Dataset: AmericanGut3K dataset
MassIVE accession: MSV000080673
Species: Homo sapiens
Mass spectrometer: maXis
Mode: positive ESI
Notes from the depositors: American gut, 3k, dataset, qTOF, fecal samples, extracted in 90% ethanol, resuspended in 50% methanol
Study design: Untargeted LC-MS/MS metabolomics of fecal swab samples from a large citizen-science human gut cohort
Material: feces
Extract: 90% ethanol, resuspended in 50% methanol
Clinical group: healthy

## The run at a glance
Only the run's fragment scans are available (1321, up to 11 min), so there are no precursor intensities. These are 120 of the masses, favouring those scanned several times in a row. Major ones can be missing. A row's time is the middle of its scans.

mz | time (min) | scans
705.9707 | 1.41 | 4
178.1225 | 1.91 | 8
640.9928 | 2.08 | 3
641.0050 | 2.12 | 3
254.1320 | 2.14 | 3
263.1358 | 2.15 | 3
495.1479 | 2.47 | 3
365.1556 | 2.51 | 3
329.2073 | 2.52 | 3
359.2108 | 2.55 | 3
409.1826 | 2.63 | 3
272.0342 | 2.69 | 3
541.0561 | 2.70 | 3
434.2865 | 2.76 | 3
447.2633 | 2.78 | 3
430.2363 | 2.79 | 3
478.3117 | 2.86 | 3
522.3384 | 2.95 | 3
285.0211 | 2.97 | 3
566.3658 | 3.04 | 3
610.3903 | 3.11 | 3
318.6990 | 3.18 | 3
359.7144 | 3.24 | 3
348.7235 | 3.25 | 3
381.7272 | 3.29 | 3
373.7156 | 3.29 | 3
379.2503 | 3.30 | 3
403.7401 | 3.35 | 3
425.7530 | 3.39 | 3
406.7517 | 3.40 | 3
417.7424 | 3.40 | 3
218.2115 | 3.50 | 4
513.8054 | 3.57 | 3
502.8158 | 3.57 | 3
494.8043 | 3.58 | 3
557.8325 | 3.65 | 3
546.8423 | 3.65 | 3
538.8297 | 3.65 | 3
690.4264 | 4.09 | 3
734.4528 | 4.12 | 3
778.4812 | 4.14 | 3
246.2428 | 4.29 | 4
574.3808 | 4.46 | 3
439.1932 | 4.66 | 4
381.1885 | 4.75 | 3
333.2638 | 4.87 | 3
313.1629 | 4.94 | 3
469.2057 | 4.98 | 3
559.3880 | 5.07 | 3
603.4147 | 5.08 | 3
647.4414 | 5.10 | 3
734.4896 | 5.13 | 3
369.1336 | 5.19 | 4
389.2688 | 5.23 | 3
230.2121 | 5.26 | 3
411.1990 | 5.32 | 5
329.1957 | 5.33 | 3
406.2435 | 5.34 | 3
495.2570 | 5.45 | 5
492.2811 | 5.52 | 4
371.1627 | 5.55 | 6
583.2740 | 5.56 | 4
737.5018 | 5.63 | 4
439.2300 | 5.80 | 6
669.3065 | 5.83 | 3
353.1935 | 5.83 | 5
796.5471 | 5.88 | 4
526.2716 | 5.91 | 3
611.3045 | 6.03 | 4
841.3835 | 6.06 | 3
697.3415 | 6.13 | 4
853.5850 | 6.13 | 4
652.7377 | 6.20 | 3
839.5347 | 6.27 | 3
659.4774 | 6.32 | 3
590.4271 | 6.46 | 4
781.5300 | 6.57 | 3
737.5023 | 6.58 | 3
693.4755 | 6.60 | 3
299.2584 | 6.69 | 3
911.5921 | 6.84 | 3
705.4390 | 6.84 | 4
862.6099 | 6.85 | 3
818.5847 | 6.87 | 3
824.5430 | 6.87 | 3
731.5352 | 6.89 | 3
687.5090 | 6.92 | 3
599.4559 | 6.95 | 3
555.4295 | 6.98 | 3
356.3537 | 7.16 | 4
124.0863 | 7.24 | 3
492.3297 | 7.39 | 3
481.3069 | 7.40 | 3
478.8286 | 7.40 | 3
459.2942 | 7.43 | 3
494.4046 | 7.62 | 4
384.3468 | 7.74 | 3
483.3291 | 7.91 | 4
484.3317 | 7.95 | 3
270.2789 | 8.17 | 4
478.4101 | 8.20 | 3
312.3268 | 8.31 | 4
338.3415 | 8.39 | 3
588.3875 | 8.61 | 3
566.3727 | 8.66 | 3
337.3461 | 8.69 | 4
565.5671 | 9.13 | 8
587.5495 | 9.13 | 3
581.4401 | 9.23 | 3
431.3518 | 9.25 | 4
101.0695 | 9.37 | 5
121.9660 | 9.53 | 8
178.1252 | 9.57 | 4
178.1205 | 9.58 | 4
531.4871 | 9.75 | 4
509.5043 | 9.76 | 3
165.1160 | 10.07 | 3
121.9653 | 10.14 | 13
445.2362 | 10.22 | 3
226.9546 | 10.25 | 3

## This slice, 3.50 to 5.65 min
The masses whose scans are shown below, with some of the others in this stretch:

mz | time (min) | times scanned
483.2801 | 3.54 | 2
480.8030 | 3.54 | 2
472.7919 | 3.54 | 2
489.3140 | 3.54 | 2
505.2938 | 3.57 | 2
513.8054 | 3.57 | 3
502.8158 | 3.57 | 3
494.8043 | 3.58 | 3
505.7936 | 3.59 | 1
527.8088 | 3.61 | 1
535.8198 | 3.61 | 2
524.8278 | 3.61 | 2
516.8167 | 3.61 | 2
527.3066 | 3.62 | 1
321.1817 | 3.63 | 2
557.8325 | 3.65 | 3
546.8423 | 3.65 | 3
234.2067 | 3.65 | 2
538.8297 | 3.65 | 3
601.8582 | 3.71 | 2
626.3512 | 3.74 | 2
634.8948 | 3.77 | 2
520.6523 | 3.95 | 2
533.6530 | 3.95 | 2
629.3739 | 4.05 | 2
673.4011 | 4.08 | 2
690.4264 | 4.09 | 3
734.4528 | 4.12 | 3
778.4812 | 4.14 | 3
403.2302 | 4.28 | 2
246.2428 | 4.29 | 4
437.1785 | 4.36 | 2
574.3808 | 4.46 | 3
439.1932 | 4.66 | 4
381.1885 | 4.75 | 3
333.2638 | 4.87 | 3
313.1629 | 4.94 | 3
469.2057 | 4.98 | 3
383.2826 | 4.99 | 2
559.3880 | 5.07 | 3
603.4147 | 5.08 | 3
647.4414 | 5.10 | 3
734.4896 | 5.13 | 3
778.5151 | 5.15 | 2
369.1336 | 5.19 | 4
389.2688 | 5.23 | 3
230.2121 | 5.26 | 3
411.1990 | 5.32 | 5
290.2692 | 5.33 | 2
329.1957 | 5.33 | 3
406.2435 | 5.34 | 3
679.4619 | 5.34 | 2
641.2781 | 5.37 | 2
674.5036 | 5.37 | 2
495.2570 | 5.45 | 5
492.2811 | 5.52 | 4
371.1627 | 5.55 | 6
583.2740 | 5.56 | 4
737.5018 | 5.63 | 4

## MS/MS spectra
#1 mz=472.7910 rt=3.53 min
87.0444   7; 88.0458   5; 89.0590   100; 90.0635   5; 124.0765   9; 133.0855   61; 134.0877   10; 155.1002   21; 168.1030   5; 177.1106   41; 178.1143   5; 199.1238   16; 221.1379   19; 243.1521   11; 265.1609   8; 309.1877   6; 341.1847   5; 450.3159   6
By mass alone: 124.0765 C7H10NO+, 89.0590 C4H9O2+, 87.0444 C4H7O2+. No formula scored well. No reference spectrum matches.

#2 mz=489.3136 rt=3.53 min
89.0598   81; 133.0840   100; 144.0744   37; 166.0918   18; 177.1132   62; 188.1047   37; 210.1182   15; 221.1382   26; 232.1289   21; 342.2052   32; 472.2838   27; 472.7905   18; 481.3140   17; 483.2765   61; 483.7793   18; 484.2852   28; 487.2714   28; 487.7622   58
By mass alone: 89.0598 C4H9O2+. No formula scored well. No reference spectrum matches.

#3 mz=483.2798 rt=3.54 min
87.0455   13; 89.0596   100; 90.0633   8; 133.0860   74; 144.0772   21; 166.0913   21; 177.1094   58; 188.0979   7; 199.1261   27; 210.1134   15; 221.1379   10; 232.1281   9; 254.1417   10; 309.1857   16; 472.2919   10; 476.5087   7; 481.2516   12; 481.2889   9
By mass alone: 133.0860 C6H13O3+, 89.0596 C4H9O2+. No formula scored well. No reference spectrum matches.

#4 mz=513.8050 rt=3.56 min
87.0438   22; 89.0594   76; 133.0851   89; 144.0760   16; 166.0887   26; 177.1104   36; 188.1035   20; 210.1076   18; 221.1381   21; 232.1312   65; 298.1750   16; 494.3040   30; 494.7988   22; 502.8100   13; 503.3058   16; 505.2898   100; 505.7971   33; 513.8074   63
By mass alone: 144.0760 C5H10N3O2+, 89.0594 C4H9O2+, 87.0438 C4H7O2+. No formula scored well. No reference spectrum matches.

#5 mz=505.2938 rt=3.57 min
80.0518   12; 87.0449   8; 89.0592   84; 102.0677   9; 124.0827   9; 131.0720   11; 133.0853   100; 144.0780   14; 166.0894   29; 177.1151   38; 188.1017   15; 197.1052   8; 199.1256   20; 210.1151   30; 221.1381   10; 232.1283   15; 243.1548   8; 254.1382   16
By mass alone: 89.0592 C4H9O2+, 87.0449 C4H7O2+. No formula scored well. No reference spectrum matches.

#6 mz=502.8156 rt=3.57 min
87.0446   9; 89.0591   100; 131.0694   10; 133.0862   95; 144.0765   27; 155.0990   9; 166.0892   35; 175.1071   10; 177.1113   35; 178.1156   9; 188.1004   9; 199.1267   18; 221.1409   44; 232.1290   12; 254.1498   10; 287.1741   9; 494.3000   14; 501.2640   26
By mass alone: 133.0862 C6H13O3+, 89.0591 C4H9O2+, 87.0446 C4H7O2+. No formula scored well. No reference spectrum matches.

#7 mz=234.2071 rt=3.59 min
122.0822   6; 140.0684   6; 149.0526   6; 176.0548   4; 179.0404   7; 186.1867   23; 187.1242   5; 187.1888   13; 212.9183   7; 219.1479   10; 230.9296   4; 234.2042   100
Tentative composition C12H28NO3+.

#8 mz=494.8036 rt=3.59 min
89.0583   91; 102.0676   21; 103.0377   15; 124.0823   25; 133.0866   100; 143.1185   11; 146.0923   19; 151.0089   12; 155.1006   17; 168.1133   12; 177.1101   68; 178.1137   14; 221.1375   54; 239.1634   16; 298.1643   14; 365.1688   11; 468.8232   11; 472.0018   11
By mass alone: 143.1185 C7H15N2O+, 133.0866 C6H13O3+. No formula scored well. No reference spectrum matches.

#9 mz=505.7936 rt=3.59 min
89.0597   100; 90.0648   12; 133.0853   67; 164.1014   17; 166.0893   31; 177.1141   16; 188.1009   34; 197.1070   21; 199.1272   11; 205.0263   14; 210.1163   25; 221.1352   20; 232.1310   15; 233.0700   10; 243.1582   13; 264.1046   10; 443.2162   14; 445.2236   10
By mass alone: 89.0597 C4H9O2+. No formula scored well. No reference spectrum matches.

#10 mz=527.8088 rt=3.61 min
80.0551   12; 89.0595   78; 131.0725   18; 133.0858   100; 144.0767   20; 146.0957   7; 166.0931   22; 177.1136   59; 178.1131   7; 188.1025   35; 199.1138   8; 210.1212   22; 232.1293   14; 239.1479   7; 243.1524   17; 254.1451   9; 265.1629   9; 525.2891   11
By mass alone: 146.0957 C10H12N+, 89.0595 C4H9O2+. No formula scored well. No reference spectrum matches.

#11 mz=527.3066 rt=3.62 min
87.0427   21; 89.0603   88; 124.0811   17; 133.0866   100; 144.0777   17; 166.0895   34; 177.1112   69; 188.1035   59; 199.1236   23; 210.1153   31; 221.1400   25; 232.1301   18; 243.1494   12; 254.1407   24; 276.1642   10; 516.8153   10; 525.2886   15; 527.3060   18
Tentative composition C24H47O12+. Another ion of the same compound would help confirm this.
Annotated peaks:
m/z 527.3060 C24H47O12+ (precursor)
m/z 177.1112 C8H17O4+
m/z 133.0866 C6H13O3+
m/z 89.0603 C4H9O2+

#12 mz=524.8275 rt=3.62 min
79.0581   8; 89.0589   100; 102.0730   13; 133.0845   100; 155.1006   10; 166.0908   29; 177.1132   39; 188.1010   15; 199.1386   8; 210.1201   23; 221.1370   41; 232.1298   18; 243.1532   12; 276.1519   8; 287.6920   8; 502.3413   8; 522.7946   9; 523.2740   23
By mass alone: 89.0589 C4H9O2+. No formula scored well. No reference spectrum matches.

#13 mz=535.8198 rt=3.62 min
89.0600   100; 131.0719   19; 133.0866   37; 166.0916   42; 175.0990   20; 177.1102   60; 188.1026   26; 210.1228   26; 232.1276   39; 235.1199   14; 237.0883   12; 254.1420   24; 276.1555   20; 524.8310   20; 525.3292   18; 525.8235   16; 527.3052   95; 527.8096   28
By mass alone: 133.0866 C6H13O3+, 89.0600 C4H9O2+. No formula scored well. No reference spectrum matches.

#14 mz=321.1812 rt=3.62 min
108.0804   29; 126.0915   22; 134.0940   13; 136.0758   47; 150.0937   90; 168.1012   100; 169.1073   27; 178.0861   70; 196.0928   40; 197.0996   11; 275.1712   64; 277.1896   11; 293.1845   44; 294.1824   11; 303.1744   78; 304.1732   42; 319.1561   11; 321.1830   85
Precursor loses CO to 293.1845, CO2 to 277.1896. By mass alone: 136.0758 C8H10NO+, 126.0915 C7H12NO+, 108.0804 C7H10N+. No formula scored well. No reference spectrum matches.

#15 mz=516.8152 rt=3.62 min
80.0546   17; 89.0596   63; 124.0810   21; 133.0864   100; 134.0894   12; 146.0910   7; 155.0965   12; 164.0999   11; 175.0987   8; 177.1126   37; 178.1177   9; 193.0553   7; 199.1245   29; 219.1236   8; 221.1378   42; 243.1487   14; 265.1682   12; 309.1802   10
By mass alone: 133.0864 C6H13O3+, 89.0596 C4H9O2+. No formula scored well. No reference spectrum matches.

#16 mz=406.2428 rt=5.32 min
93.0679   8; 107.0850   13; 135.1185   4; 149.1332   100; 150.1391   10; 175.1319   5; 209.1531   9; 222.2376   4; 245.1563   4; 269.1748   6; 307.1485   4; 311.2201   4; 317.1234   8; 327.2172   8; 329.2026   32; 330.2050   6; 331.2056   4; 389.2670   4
Tentative composition C19H36NO8+. A better scan would help confirm this.

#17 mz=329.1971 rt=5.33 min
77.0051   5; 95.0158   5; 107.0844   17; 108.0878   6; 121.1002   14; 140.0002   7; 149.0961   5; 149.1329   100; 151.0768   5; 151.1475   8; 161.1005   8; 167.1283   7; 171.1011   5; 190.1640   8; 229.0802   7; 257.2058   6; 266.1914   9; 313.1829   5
C17H29O6+; most likely C17H28O6 as [M+H]+. No structure assigned. Likely class: Carboxylic acids and derivatives. A better scan would help confirm this.
Annotated peaks:
m/z 171.1011 C9H15O3+
m/z 151.1475 C11H19+
m/z 149.1329 C11H17+
m/z 149.0961 C10H13O+
m/z 121.1002 C9H13+
m/z 107.0844 C8H11+

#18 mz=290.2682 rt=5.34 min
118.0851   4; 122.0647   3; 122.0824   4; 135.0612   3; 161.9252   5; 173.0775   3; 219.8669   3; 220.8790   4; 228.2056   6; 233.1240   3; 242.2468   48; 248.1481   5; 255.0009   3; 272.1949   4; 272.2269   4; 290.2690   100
The ion is C16H36NO3+. A better scan would help confirm this.
Annotated peaks:
m/z 290.2690 C16H36NO3+ (precursor)
m/z 242.2468 C15H32NO+ (loss of CH4O2)
m/z 118.0851 C5H12NO2+

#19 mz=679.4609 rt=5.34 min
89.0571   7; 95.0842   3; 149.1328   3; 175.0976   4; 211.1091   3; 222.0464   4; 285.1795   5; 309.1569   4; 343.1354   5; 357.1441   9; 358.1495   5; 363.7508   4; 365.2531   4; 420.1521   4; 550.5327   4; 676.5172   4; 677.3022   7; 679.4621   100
Tentative composition C33H68NaO12+. Another ion of the same compound would help confirm this.

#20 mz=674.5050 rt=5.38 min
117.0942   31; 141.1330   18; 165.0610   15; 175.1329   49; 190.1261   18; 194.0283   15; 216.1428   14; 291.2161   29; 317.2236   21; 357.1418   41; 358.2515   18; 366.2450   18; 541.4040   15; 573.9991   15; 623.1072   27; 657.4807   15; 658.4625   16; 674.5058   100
Tentative composition C33H72NO12+. A better scan would help confirm this.

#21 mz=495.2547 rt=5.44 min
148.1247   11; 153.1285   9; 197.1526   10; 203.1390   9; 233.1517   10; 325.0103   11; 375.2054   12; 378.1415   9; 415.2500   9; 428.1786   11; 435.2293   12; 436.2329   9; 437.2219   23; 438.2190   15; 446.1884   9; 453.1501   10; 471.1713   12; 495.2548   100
Tentative composition C24H40NaO9+. A better scan would help confirm this.

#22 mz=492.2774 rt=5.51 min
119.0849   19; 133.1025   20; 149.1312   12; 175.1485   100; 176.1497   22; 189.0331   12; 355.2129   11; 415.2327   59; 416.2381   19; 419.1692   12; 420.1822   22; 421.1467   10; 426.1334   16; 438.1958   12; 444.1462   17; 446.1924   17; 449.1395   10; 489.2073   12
Tentative composition C27H42NO5S+.
Annotated peaks:
m/z 420.1822 C22H30NO5S+ (loss of C5H12)
m/z 415.2327 C24H33NO5+•
m/z 355.2129 C22H29NO3+•
m/z 175.1485 C13H19+
m/z 149.1312 C11H17+
m/z 119.0849 C9H11+

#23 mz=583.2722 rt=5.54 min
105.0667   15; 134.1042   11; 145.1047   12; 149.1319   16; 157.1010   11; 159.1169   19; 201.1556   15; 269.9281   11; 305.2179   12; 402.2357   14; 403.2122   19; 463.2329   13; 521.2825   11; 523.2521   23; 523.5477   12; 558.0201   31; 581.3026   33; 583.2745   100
Tentative composition C27H44NaO12+.

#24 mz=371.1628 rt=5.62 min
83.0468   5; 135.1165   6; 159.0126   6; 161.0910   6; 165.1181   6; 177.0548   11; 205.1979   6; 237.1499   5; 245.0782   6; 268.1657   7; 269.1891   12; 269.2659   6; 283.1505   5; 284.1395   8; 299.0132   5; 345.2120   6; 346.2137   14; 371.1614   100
By mass alone: 161.0910 C6H13N2O3+, 135.1165 C10H15+. No formula scored well. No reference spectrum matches.

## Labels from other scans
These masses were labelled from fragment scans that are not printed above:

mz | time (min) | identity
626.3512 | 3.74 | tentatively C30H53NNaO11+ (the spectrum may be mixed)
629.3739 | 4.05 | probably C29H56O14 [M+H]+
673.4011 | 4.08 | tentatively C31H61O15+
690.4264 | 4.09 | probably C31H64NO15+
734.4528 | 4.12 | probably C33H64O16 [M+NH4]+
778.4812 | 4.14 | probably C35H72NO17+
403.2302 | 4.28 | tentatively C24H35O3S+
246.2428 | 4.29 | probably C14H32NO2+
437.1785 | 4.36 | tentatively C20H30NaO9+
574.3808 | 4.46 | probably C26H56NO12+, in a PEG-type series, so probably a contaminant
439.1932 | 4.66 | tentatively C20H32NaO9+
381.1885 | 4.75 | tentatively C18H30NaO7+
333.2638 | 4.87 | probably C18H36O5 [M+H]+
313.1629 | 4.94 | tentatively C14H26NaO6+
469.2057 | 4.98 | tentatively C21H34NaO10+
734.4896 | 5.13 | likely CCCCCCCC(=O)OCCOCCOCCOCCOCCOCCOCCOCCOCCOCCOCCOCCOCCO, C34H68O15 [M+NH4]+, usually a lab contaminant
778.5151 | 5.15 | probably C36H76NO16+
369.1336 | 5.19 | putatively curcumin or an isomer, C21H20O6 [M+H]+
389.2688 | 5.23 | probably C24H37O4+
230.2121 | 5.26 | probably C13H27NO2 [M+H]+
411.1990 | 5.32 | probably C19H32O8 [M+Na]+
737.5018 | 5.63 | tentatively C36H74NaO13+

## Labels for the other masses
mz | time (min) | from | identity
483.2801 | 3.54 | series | likely an ethoxylated polymer, one of a series with steps of C2H4O
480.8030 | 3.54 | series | likely an ethoxylated polymer, one of a series with steps of C2H4O
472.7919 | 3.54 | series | likely an ethoxylated polymer, one of a series with steps of C2H4O
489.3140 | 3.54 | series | likely an ethoxylated polymer, one of a series with steps of C2H4O
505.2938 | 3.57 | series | likely an ethoxylated polymer, one of a series with steps of C2H4O
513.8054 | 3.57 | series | likely an ethoxylated polymer, one of a series with steps of C2H4O
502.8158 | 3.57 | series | likely an ethoxylated polymer, one of a series with steps of C2H4O
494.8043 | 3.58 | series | likely an ethoxylated polymer, one of a series with steps of C2H4O
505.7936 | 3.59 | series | likely an ethoxylated polymer, one of a series with steps of C2H4O
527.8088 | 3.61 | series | likely an ethoxylated polymer, one of a series with steps of C2H4O
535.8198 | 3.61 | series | likely an ethoxylated polymer, one of a series with steps of C2H4O
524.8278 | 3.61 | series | likely an ethoxylated polymer, one of a series with steps of C2H4O
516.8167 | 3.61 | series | likely an ethoxylated polymer, one of a series with steps of C2H4O
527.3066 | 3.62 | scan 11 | tentatively C24H47O12+, in a PEG-type series, so probably a contaminant
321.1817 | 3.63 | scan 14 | no label
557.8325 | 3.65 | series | likely an ethoxylated polymer, one of a series with steps of C2H4O
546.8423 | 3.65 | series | likely an ethoxylated polymer, one of a series with steps of C2H4O
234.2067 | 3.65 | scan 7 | tentatively C12H28NO3+
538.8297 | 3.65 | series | likely an ethoxylated polymer, one of a series with steps of C2H4O
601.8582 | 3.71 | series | likely an ethoxylated polymer, one of a series with steps of C2H4O
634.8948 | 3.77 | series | likely an ethoxylated polymer, one of a series with steps of C2H4O
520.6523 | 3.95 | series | likely an ethoxylated polymer, one of a series with steps of C2H4O
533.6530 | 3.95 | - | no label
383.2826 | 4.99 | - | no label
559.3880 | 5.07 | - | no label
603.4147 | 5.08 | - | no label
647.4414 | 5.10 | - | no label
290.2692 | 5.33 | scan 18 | probably C16H36NO3+
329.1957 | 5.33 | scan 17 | probably C17H28O6 [M+H]+
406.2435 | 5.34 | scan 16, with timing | probably [M+NH4]+ of the molecule that gives 411.1990 (C19H32O8)
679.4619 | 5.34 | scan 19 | tentatively C33H68NaO12+
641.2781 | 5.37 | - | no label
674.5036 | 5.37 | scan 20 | tentatively C33H72NO12+
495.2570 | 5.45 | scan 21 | tentatively C24H40NaO9+
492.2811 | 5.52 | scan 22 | tentatively C27H42NO5S+
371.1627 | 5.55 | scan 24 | no label
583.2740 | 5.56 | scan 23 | tentatively C27H44NaO12+

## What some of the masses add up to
- At 5.32 min, 2 masses probably come from one molecule, C19H32O8: 411.1990 [M+Na]+ and 406.2435 [M+NH4]+.